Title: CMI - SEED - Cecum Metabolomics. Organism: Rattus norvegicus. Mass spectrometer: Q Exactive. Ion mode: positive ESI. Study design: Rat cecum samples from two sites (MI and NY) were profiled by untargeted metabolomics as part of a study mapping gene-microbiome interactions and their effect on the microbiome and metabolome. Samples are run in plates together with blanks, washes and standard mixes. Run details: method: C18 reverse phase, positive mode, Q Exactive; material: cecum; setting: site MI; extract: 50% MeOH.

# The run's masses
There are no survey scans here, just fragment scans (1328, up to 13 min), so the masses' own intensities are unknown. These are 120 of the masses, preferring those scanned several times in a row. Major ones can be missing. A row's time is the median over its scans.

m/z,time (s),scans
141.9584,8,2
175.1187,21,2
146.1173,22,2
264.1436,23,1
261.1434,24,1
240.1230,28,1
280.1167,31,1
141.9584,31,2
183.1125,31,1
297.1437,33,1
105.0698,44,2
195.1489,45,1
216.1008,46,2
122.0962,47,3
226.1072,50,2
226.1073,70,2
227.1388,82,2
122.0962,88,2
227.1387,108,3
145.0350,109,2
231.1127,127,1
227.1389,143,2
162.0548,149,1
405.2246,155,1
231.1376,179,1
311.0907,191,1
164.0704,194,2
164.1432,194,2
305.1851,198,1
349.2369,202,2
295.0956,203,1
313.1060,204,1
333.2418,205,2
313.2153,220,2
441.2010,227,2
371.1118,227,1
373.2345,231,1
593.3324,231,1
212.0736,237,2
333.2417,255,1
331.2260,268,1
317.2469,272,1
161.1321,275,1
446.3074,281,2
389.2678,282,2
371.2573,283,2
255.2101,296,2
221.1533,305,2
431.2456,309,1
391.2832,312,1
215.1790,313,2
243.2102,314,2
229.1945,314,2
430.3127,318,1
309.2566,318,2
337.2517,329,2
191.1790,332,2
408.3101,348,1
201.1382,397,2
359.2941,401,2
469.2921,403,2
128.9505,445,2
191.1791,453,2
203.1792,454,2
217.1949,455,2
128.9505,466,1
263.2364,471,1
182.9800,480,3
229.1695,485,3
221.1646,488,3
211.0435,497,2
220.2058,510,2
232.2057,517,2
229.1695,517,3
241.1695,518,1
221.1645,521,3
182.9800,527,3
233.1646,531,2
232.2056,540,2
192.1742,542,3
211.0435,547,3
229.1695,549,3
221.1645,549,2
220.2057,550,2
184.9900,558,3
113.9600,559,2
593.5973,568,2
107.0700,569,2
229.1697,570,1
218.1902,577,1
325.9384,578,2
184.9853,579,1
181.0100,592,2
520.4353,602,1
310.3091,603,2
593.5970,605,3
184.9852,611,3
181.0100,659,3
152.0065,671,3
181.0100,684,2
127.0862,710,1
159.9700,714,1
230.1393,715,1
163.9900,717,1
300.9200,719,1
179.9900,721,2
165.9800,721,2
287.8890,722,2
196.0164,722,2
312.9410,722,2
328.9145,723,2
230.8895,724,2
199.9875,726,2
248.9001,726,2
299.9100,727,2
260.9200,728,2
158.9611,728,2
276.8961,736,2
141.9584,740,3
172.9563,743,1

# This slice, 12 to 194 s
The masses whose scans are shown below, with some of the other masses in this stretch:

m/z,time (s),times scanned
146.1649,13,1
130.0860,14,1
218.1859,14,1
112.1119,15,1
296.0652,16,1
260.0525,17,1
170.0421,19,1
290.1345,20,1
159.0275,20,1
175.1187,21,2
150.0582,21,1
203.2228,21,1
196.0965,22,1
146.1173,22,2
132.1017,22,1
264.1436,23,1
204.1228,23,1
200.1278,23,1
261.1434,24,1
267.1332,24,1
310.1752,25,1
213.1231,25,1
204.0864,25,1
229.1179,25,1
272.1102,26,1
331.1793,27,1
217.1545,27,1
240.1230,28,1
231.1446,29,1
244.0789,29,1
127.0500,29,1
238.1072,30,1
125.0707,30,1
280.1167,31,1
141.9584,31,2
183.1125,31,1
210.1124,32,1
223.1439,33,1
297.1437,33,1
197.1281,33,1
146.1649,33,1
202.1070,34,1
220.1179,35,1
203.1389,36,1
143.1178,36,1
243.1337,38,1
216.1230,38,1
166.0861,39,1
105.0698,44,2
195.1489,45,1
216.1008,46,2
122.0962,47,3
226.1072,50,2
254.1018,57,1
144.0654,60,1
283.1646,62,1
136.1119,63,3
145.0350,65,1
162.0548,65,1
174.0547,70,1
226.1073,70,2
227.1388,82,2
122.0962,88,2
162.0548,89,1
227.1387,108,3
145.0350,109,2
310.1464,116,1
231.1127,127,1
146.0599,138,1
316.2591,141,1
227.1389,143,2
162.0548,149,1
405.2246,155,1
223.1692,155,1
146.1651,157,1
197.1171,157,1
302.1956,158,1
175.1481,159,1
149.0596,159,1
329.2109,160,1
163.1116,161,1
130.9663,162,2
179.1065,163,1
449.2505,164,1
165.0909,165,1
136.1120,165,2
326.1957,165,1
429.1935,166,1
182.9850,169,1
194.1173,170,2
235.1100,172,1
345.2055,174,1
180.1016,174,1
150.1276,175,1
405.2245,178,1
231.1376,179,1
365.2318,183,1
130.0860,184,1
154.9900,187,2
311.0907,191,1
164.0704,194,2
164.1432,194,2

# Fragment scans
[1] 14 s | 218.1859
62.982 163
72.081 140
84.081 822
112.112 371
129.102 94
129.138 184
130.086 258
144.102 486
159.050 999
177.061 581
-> Likely formula C10H23N3O2 ([M+H]+, ion C10H24N3O2+).
Structure candidates for C10H23N3O2 [M+H]+, most likely first:
0.38 Spermic acid 1, NCCCNCCCCNCCC(=O)O
0.05 3-hydroxypropionyl spermidine, NCCCNCCCCNC(=O)CCO
0.57 none of these
Assigned peaks:
72.081 C4H10N+
84.081 C5H10N+
112.112 C7H14N+
129.102 C6H13N2O+ (C4H11NO lost)
129.138 C7H17N2+ (C3H7NO2 lost)
130.086 C6H12NO2+ (C4H12N2 lost)
144.102 C7H14NO2+ (C3H10N2 lost)

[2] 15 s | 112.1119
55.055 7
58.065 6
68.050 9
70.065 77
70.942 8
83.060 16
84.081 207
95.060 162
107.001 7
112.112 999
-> The ion is C7H14N+.
Assigned peaks:
68.050 C4H6N+ (C3H8 lost)
70.065 C4H8N+ (C3H6 lost)
84.081 C5H10N+ (C2H4 lost)
112.112 C7H14N+ precursor

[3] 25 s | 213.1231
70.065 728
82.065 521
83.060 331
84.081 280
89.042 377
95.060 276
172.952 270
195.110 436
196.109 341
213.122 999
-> The ion is C10H17N2O3+.
Assigned peaks:
70.065 C4H8N+
82.065 C5H8N+
83.060 C4H7N2+
84.081 C5H10N+
95.060 C5H7N2+
213.122 C10H17N2O3+ precursor

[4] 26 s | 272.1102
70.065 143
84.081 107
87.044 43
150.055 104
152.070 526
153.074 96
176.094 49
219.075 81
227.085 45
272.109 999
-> The ion is C10H19NNaO6+. Another ion of the same compound would help confirm this.
Assigned peaks:
70.065 C4H8N+
84.081 C5H10N+
87.044 C4H7O2+
150.055 C8H8NO2+
152.070 C8H10NO2+
272.109 C10H19NNaO6+ precursor

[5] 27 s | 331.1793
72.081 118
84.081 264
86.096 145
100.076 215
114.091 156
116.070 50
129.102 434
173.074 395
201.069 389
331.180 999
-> Fragments with one fitting formula: 129.102 C6H13N2O+, 116.070 C5H10NO2+, 114.091 C6H12NO+, 100.076 C5H10NO+, 86.096 C5H12N+, 84.081 C5H10N+, 72.081 C4H10N+. Candidate ion formulas, none certain: C14H27N4O3S+ 0.44. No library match.

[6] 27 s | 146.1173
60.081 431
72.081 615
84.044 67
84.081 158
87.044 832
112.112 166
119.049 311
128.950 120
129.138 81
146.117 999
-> The ion is C7H16NO2+.
Assigned peaks:
60.081 C3H10N+ (C4H6O2 lost)
72.081 C4H10N+ (C3H6O2 lost)
84.044 C4H6NO+
84.081 C5H10N+ (C2H6O2 lost)
87.044 C4H7O2+ (C3H9N lost)
146.117 C7H16NO2+ precursor

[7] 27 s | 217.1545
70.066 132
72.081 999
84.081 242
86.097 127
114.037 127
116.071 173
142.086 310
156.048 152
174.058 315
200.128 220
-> Likely formula C10H20N2O3 ([M+H]+, ion C10H21N2O3+).
Structure candidates for C10H20N2O3 [M+H]+, most likely first:
0.06 2-(5-aminopentanoylamino)-3-methylbutanoic acid, CC(C)C(NC(=O)CCCCN)C(=O)O
0.04 2-(3-aminopentanoylamino)-3-methylbutanoic acid, CCC(N)CC(=O)NC(C(=O)O)C(C)C
0.03 Valylvaline, CC(C)C(N)C(=O)NC(C(=O)O)C(C)C
0.87 none of these
Assigned peaks:
70.066 C4H8N+
72.081 C4H10N+
84.081 C5H10N+
86.097 C5H12N+
116.071 C5H10NO2+
142.086 C7H12NO2+ (C3H9NO lost)
200.128 C10H18NO3+ (NH3 lost)

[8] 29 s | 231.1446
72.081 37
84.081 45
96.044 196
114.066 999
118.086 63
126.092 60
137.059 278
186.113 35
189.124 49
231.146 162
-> Likely formula C9H18N4O3 ([M+H]+, ion C9H19N4O3+).
Structure candidates for C9H18N4O3 [M+H]+, most likely first:
0.39 CC(C)C(NC(=O)CN(C)C(=N)N)C(=O)O
0.07 CC(NC(=N)N)C(=O)NC(C(=O)O)C(C)C (in silico)
0.54 none of these
Assigned peaks:
84.081 C5H10N+
96.044 C5H6NO+
114.066 C4H8N3O+
118.086 C5H12NO2+
126.092 C7H12NO+
189.124 C8H17N2O3+ (CH2N2 lost)
231.146 C9H19N4O3+ precursor

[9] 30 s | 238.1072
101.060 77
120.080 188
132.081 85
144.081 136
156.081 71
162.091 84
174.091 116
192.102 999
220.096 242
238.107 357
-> Level 3: related to the [M+H]+ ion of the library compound, O=C(O)C(Cc1ccccc1)NCC(O)CO, with -H2 (-2.0157 Da). Formula C12H15NO4, [M+H]+. The formula is firmer than the structure.
Assigned peaks:
120.080 C8H10N+
132.081 C9H10N+
144.081 C10H10N+ (C2H6O4 lost)
156.081 C11H10N+
174.091 C11H12NO+ (CH2O2 + H2O lost)
192.102 C11H14NO2+ (CH2O2 lost)
220.096 C12H14NO3+ (H2O lost)
238.107 C12H16NO4+ precursor

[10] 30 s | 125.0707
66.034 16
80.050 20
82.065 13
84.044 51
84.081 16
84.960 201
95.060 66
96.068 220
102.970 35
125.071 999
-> Likely formula C6H8N2O ([M+H]+, ion C6H9N2O+).
Assigned peaks:
66.034 C4H4N+ (C2H5NO lost)
80.050 C5H6N+ (CH3NO lost)
82.065 C5H8N+ (HNCO lost)
84.044 C4H6NO+ (C2H3N lost)
95.060 C5H7N2+ (CH2O lost)
125.071 C6H9N2O+ precursor

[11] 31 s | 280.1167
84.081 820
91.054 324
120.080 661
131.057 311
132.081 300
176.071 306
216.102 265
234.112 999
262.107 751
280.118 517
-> The ion is C14H18NO5+. Class: Carboxylic acids and derivatives.
Structure candidates for C14H19NO6 [M+H-H2O]+, most likely first:
0.27 O=C(O)C(Cc1ccccc1)NCC(=O)C(O)C(O)CO
0.11 O=C(O)C(Cc1ccccc1)NCC1(O)OCC(O)C1O
0.62 none of these
Assigned peaks:
84.081 C5H10N+
91.054 C7H7+
120.080 C8H10N+
132.081 C9H10N+
176.071 C10H10NO2+
216.102 C13H14NO2+ (CH2O2 + H2O lost)
234.112 C13H16NO3+ (CH2O2 lost)
262.107 C14H16NO4+ (H2O lost)
280.118 C14H18NO5+ precursor

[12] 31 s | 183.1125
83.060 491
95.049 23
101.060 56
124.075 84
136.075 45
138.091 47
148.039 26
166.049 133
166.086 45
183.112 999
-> Likely formula C9H14N2O2 ([M+H]+, ion C9H15N2O2+).
Assigned peaks:
83.060 C4H7N2+
95.049 C6H7O+ (C3H8N2O lost)
101.060 C5H9O2+ (C4H6N2 lost)
124.075 C7H10NO+ (C2H5NO lost)
136.075 C8H10NO+ (CH5NO lost)
138.091 C8H12NO+ (CH3NO lost)
166.086 C9H12NO2+ (NH3 lost)
183.112 C9H15N2O2+ precursor

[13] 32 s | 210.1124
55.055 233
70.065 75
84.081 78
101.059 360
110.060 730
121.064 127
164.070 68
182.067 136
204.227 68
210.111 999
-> The ion is C11H16NO3+.
Structure candidates for C11H15NO3 [M+H]+, most likely first:
0.06 5-(4-methyl-2-oxo-1-pyridinyl)pentanoic acid, Cc1ccn(CCCCC(=O)O)c(=O)c1
0.04 5-(3-methyl-2-oxo-1-pyridinyl)pentanoic acid, Cc1cccn(CCCCC(=O)O)c1=O
0.90 none of these
Assigned peaks:
55.055 C4H7+
70.065 C4H8N+
84.081 C5H10N+
101.059 C5H9O2+
110.060 C6H8NO+
121.064 C8H9O+ (C3H7NO2 lost)
164.070 C9H10NO2+ (C2H6O lost)
210.111 C11H16NO3+ precursor

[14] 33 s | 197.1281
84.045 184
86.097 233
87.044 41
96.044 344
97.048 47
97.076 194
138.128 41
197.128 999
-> The ion is C10H17N2O2+.
Assigned peaks:
84.045 C4H6NO+
86.097 C5H12N+
87.044 C4H7O2+
96.044 C5H6NO+
97.076 C5H9N2+
138.128 C9H16N+ (CHNO2 lost)
197.128 C10H17N2O2+ precursor

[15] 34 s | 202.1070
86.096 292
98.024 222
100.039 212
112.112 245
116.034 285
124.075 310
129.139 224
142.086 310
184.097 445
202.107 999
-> The ion is C9H16NO4+.
Assigned peaks:
86.096 C5H12N+
98.024 C4H4NO2+
100.039 C4H6NO2+
112.112 C7H14N+ (C2H2O4 lost)
116.034 C4H6NO3+ (C5H10O lost)
124.075 C7H10NO+ (C2H6O3 lost)
142.086 C7H12NO2+ (C2H4O2 lost)
184.097 C9H14NO3+ (H2O lost)
202.107 C9H16NO4+ precursor

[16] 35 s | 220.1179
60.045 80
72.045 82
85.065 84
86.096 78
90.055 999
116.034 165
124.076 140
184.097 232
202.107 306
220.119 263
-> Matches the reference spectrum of pantothenic acid. Formula C9H17NO5, ion [M+H]+, structure CC(C)(CO)C(O)C(=O)NCCC(=O)O.
Assigned peaks:
72.045 C3H6NO+
85.065 C5H9O+
86.096 C5H12N+
90.055 C3H8NO2+
116.034 C4H6NO3+ from *C(=O)NCCC(=O)O
124.076 C7H10NO+
184.097 C9H14NO3+ (2 H2O lost)
202.107 C9H16NO4+ (H2O lost)
220.119 C9H18NO5+ precursor

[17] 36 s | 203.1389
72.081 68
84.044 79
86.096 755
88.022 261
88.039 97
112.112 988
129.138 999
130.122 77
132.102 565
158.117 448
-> Likely formula C9H18N2O3 ([M+H]+, ion C9H19N2O3+). Class: Carboxylic acids and derivatives.
Structure candidates for C9H18N2O3 [M+H]+, most likely first:
0.18 Ala-Leu, CC(C)CC(NC(=O)C(C)N)C(=O)O
0.18 Ala-Ile, CCC(C)C(NC(=O)C(C)N)C(=O)O
0.64 none of these
Assigned peaks:
72.081 C4H10N+
84.044 C4H6NO+
86.096 C5H12N+
88.039 C3H6NO2+
112.112 C7H14N+ (C2H5NO3 lost)
129.138 C7H17N2+ (C2H2O3 lost)
130.122 C7H16NO+ (C2H3NO2 lost)
132.102 C6H14NO2+ (C3H5NO lost)
158.117 C8H16NO2+ (CH3NO lost)

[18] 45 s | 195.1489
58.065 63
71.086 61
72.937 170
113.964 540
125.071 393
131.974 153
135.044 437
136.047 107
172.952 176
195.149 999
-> Tentative composition C11H19N2O+. Another ion of the same compound would help confirm this.

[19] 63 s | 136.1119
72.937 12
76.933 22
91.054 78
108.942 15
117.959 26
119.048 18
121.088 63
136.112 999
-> The ion is C9H14N+.
Assigned peaks:
91.054 C7H7+ (C2H7N lost)
121.088 C8H11N+•
136.112 C9H14N+ precursor

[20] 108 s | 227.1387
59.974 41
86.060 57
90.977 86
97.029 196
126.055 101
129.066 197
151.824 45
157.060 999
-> Likely formula C11H18N2O3 ([M+H]+, ion C11H19N2O3+).
Assigned peaks:
86.060 C4H8NO+
97.029 C5H5O2+
126.055 C6H8NO2+
129.066 C5H9N2O2+ (C6H10O lost)
157.060 C6H9N2O3+ (C5H10 lost)

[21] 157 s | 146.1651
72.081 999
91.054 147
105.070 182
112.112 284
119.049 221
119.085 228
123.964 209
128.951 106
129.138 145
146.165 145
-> [M+H]+ of C7H19N3, probably spermidine, NCCCCNCCCN.

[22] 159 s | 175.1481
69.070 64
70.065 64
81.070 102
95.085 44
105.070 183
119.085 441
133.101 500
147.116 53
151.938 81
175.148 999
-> Precursor loses C2H4 to 147.116, C3H6 to 133.101, C4H8 to 119.085. Fragments with one fitting formula: 147.116 C11H15+, 133.101 C10H13+, 119.085 C9H11+, 105.070 C8H9+, 95.085 C7H11+, 81.070 C6H9+, 69.070 C5H9+. No formula scored well. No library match.

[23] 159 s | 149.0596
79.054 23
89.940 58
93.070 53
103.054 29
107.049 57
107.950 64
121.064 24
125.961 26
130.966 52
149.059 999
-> Tentative composition C9H9O2+.

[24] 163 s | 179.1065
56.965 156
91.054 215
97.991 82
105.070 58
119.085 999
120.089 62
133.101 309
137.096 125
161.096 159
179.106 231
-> Likely formula C11H14O2 ([M+H]+, ion C11H15O2+).
Assigned peaks:
91.054 C7H7+ (C4H8O2 lost)
105.070 C8H9+ (C3H6O2 lost)
119.085 C9H11+ (C2H4O2 lost)
133.101 C10H13+ (CH2O2 lost)
137.096 C9H13O+ (C2H2O lost)
161.096 C11H13O+ (H2O lost)
179.106 C11H15O2+ precursor

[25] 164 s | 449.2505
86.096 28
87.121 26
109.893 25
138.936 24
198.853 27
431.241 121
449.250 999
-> Precursor loses H2O to 431.241. Fragments with one fitting formula: 86.096 C5H12N+. No formula scored well. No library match.

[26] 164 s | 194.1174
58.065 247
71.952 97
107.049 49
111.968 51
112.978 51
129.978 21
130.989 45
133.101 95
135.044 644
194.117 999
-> Likely formula C11H16NO2 ([M]+, ion C11H16NO2+).
Structure candidates for C11H16NO2 [M]+, most likely first:
0.48 (4-carboxyphenyl)methyl-trimethylazanium, C[N+](C)(C)Cc1ccc(C(=O)O)cc1
0.03 (3-carboxyphenyl)methyl-trimethylazanium, C[N+](C)(C)Cc1cccc(C(=O)O)c1
0.49 none of these
Assigned peaks:
58.065 C3H8N+
107.049 C7H7O+ (C4H9NO lost)
133.101 C10H13+ (CH3NO2 lost)
135.044 C8H7O2+ (C3H9N lost)
194.117 C11H16NO2+ precursor

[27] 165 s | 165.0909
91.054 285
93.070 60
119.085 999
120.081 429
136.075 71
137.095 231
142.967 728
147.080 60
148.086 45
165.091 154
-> Precursor loses CO to 137.095, CH2O2 to 119.085. Fragments with one fitting formula: 137.095 C9H13O+, 136.075 C8H10NO+, 120.081 C8H10N+, 119.085 C9H11+, 93.070 C7H9+, 91.054 C7H7+. No formula scored well. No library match.

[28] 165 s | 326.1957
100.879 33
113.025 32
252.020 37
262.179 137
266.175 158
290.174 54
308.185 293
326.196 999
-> The ion is C17H28NO5+.
Assigned peaks:
262.179 C16H24NO2+ (CH2O2 + H2O lost)
266.175 C15H24NO3+ (C2H4O2 lost)
290.174 C17H24NO3+ (2 H2O lost)
308.185 C17H26NO4+ (H2O lost)
326.196 C17H28NO5+ precursor

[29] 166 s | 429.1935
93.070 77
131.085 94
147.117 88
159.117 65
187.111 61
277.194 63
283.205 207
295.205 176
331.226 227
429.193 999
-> Fragments with one fitting formula: 159.117 C12H15+, 147.117 C11H15+, 131.085 C10H11+, 93.070 C7H9+. No formula scored well. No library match.

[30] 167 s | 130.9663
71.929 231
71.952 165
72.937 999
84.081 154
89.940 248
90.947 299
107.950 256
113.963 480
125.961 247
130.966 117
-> Likely inorganic or metal-containing ion.

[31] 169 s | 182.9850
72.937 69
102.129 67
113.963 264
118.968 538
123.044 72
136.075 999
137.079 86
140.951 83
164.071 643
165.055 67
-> Likely inorganic or metal-containing ion. A better scan would help confirm this.

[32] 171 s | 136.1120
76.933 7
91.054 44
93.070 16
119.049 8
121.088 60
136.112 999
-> The ion is C9H14N+.
Assigned peaks:
91.054 C7H7+ (C2H7N lost)
93.070 C7H9+ (C2H5N lost)
121.088 C8H11N+•
136.112 C9H14N+ precursor

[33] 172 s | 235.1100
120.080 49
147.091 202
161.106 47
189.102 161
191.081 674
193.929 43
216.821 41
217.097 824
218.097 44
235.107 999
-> Likely formula C12H14N2O3 ([M+H]+, ion C12H15N2O3+).
Assigned peaks:
120.080 C8H10N+
147.091 C9H11N2+ (C3H4O3 lost)
189.102 C11H13N2O+ (CH2O2 lost)
191.081 C10H11N2O2+ (C2H4O lost)
217.097 C12H13N2O2+ (H2O lost)
235.107 C12H15N2O3+ precursor

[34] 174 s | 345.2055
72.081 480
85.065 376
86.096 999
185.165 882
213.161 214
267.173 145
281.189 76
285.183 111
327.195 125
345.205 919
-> Precursor loses H2O to 327.195, C2H4O2 to 285.183. Fragments with one fitting formula: 86.096 C5H12N+, 85.065 C5H9O+, 72.081 C4H10N+. No formula scored well. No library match.

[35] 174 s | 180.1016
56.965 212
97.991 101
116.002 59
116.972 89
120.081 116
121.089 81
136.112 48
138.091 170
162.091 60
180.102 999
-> The ion is C10H14NO2+.

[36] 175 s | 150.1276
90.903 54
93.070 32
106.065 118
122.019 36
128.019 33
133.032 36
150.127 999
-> The ion is C10H16N+.

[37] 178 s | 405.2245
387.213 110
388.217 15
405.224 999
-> Likely formula C21H34O6 ([M+Na]+, ion C21H34NaO6+).
Structure candidates for C21H34O6 [M+Na]+, most likely first:
0.16 Sarcostin, CC(O)C1(O)CCC2(O)C3(O)CC=C4CC(O)CCC4(C)C3CC(O)C12C
0.03 CC(O)C1(O)CCC2(O)C3CC=C4CC(O)CCC4(C)C3C(O)C2(O)C1C
0.81 none of these
Assigned peaks:
387.213 C21H32NaO5+ (H2O lost)
405.224 C21H34NaO6+ precursor

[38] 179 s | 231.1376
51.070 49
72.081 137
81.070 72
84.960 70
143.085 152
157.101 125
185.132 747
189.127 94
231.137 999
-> The ion is C15H19O2+.
Assigned peaks:
81.070 C6H9+
143.085 C11H11+ (C4H8O2 lost)
157.101 C12H13+ (C3H6O2 lost)
185.132 C14H17+ (CH2O2 lost)
189.127 C13H17O+ (C2H2O lost)
231.137 C15H19O2+ precursor

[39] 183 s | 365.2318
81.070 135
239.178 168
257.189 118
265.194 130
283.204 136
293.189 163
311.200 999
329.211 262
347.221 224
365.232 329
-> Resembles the [M+H]+ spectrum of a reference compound (CC(CCC(=O)O)C1CCC2C3C(=O)C(O)C4CC(O)CCC4(C)C3CCC12C, m/z 407.2792); the precursor differs by -C3H6. Ion C21H33O5+, neutral C21H32O5. The formula is firmer than the structure.
Assigned peaks:
81.070 C6H9+
239.178 C18H23+
265.194 C20H25+
293.189 C21H25O+
311.200 C21H27O2+ (3 H2O lost)
329.211 C21H29O3+ (2 H2O lost)
347.221 C21H31O4+ (H2O lost)
365.232 C21H33O5+ precursor

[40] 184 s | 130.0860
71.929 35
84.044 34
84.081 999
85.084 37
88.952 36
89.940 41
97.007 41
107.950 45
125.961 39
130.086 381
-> Likely formula C6H11NO2 ([M+H]+, ion C6H12NO2+).
Structure candidates for C6H11NO2 [M+H]+, most likely first:
0.49 Pipecolic acid, O=C(O)C1CCCCN1
0.04 N-Methyl-L-proline, CN1CCCC1C(=O)O
0.47 none of these
Assigned peaks:
84.081 C5H10N+ (CH2O2 lost)
130.086 C6H12NO2+ precursor

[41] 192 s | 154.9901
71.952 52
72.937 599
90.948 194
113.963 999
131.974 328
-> Likely inorganic or metal-containing ion.

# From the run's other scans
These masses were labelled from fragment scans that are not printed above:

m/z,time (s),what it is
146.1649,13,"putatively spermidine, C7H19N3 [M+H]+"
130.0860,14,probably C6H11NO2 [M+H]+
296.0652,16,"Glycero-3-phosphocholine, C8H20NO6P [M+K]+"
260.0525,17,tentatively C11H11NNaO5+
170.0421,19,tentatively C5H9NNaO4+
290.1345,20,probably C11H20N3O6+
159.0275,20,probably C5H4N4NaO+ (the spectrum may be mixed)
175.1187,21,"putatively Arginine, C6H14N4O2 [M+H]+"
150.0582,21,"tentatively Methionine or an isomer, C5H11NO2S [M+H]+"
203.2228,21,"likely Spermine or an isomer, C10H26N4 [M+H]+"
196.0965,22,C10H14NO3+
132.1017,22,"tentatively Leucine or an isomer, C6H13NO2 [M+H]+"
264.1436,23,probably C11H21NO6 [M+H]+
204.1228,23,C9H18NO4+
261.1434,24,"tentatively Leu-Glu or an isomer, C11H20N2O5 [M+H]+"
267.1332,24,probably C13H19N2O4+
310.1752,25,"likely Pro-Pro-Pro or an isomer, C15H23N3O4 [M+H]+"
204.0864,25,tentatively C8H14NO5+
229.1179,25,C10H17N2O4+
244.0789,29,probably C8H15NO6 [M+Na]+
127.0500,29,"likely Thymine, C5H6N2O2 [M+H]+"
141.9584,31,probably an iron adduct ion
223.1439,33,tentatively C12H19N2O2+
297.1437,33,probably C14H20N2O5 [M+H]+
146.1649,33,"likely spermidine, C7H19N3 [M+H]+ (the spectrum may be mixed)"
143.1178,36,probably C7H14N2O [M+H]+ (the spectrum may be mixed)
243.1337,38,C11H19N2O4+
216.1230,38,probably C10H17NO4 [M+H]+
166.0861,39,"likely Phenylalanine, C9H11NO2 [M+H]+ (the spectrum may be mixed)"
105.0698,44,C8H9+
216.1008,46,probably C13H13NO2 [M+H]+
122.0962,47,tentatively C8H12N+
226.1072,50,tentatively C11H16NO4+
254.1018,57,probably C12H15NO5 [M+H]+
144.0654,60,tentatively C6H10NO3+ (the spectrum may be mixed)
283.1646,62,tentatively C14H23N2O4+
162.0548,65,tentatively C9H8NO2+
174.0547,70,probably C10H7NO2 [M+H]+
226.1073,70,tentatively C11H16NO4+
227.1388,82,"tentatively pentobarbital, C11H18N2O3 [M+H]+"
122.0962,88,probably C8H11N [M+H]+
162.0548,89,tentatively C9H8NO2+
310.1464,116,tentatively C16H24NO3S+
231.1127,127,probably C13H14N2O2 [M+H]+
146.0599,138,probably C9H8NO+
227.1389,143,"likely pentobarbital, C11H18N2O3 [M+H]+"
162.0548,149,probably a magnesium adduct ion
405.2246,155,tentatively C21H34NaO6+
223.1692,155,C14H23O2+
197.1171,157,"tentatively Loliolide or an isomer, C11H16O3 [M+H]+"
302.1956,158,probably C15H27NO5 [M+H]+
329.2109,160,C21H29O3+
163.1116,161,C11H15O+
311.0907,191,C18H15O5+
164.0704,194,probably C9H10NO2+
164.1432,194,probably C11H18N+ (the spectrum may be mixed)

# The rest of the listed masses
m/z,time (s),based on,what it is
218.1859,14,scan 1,probably C10H23N3O2 [M+H]+
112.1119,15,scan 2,C7H14N+
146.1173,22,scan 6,C7H16NO2+
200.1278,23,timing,probably [M+H-NH3]+ of the molecule that gives 217.1545 (C10H20N2O3)
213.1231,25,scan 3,C10H17N2O3+
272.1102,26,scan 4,probably C10H19NNaO6+
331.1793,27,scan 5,not assigned
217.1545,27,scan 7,probably C10H20N2O3 [M+H]+
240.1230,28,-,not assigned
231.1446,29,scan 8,probably C9H18N4O3 [M+H]+
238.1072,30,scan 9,probably C12H15NO4 [M+H]+
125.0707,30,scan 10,probably C6H8N2O [M+H]+
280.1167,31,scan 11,C14H18NO5+
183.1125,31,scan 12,probably C9H14N2O2 [M+H]+
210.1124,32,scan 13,C11H16NO3+
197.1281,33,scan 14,C10H17N2O2+
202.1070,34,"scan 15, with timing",probably [M+H-H2O]+ of the molecule that gives 220.1179 (putatively pantothenic acid)
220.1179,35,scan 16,"putatively pantothenic acid, C9H17NO5 [M+H]+"
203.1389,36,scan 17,probably C9H18N2O3 [M+H]+
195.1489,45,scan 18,tentatively C11H19N2O+
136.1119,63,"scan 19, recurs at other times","C9H14N+ (perhaps background, or a peak's tail)"
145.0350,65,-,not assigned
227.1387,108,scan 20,probably C11H18N2O3 [M+H]+
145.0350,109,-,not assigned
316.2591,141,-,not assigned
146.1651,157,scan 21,"likely spermidine, C7H19N3 [M+H]+"
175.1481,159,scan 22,not assigned
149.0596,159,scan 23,tentatively C9H9O2+
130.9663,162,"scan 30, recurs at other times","probably an inorganic or metal-containing ion (perhaps background, or a peak's tail)"
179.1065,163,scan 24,probably C11H14O2 [M+H]+
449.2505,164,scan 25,not assigned
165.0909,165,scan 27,not assigned
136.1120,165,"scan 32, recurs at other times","C9H14N+ (perhaps background, or a peak's tail)"
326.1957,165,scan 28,C17H28NO5+
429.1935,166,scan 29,not assigned
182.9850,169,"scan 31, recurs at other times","probably an inorganic or metal-containing ion (perhaps background, or a peak's tail)"
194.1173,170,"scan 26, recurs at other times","probably C11H16NO2 [M]+ (perhaps background, or a peak's tail)"
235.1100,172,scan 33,probably C12H14N2O3 [M+H]+
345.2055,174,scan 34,not assigned
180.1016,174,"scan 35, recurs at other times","probably C10H14NO2+ (perhaps background, or a peak's tail)"
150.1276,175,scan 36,probably C10H16N+
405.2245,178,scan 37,probably C21H34O6 [M+Na]+
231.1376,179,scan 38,C15H19O2+
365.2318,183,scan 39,probably C21H32O5 [M+H]+
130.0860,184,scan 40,probably C6H11NO2 [M+H]+
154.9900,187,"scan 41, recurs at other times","probably an inorganic or metal-containing ion (perhaps background, or a peak's tail)"

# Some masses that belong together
- At 27 s, 2 masses probably come from one molecule, C10H20N2O3: 217.1545 [M+H]+ and 200.1278 [M+H-NH3]+.
- At 35 s, 2 masses probably come from one molecule, putatively pantothenic acid (C9H17NO5): 220.1179 [M+H]+ and 202.1070 [M+H-H2O]+.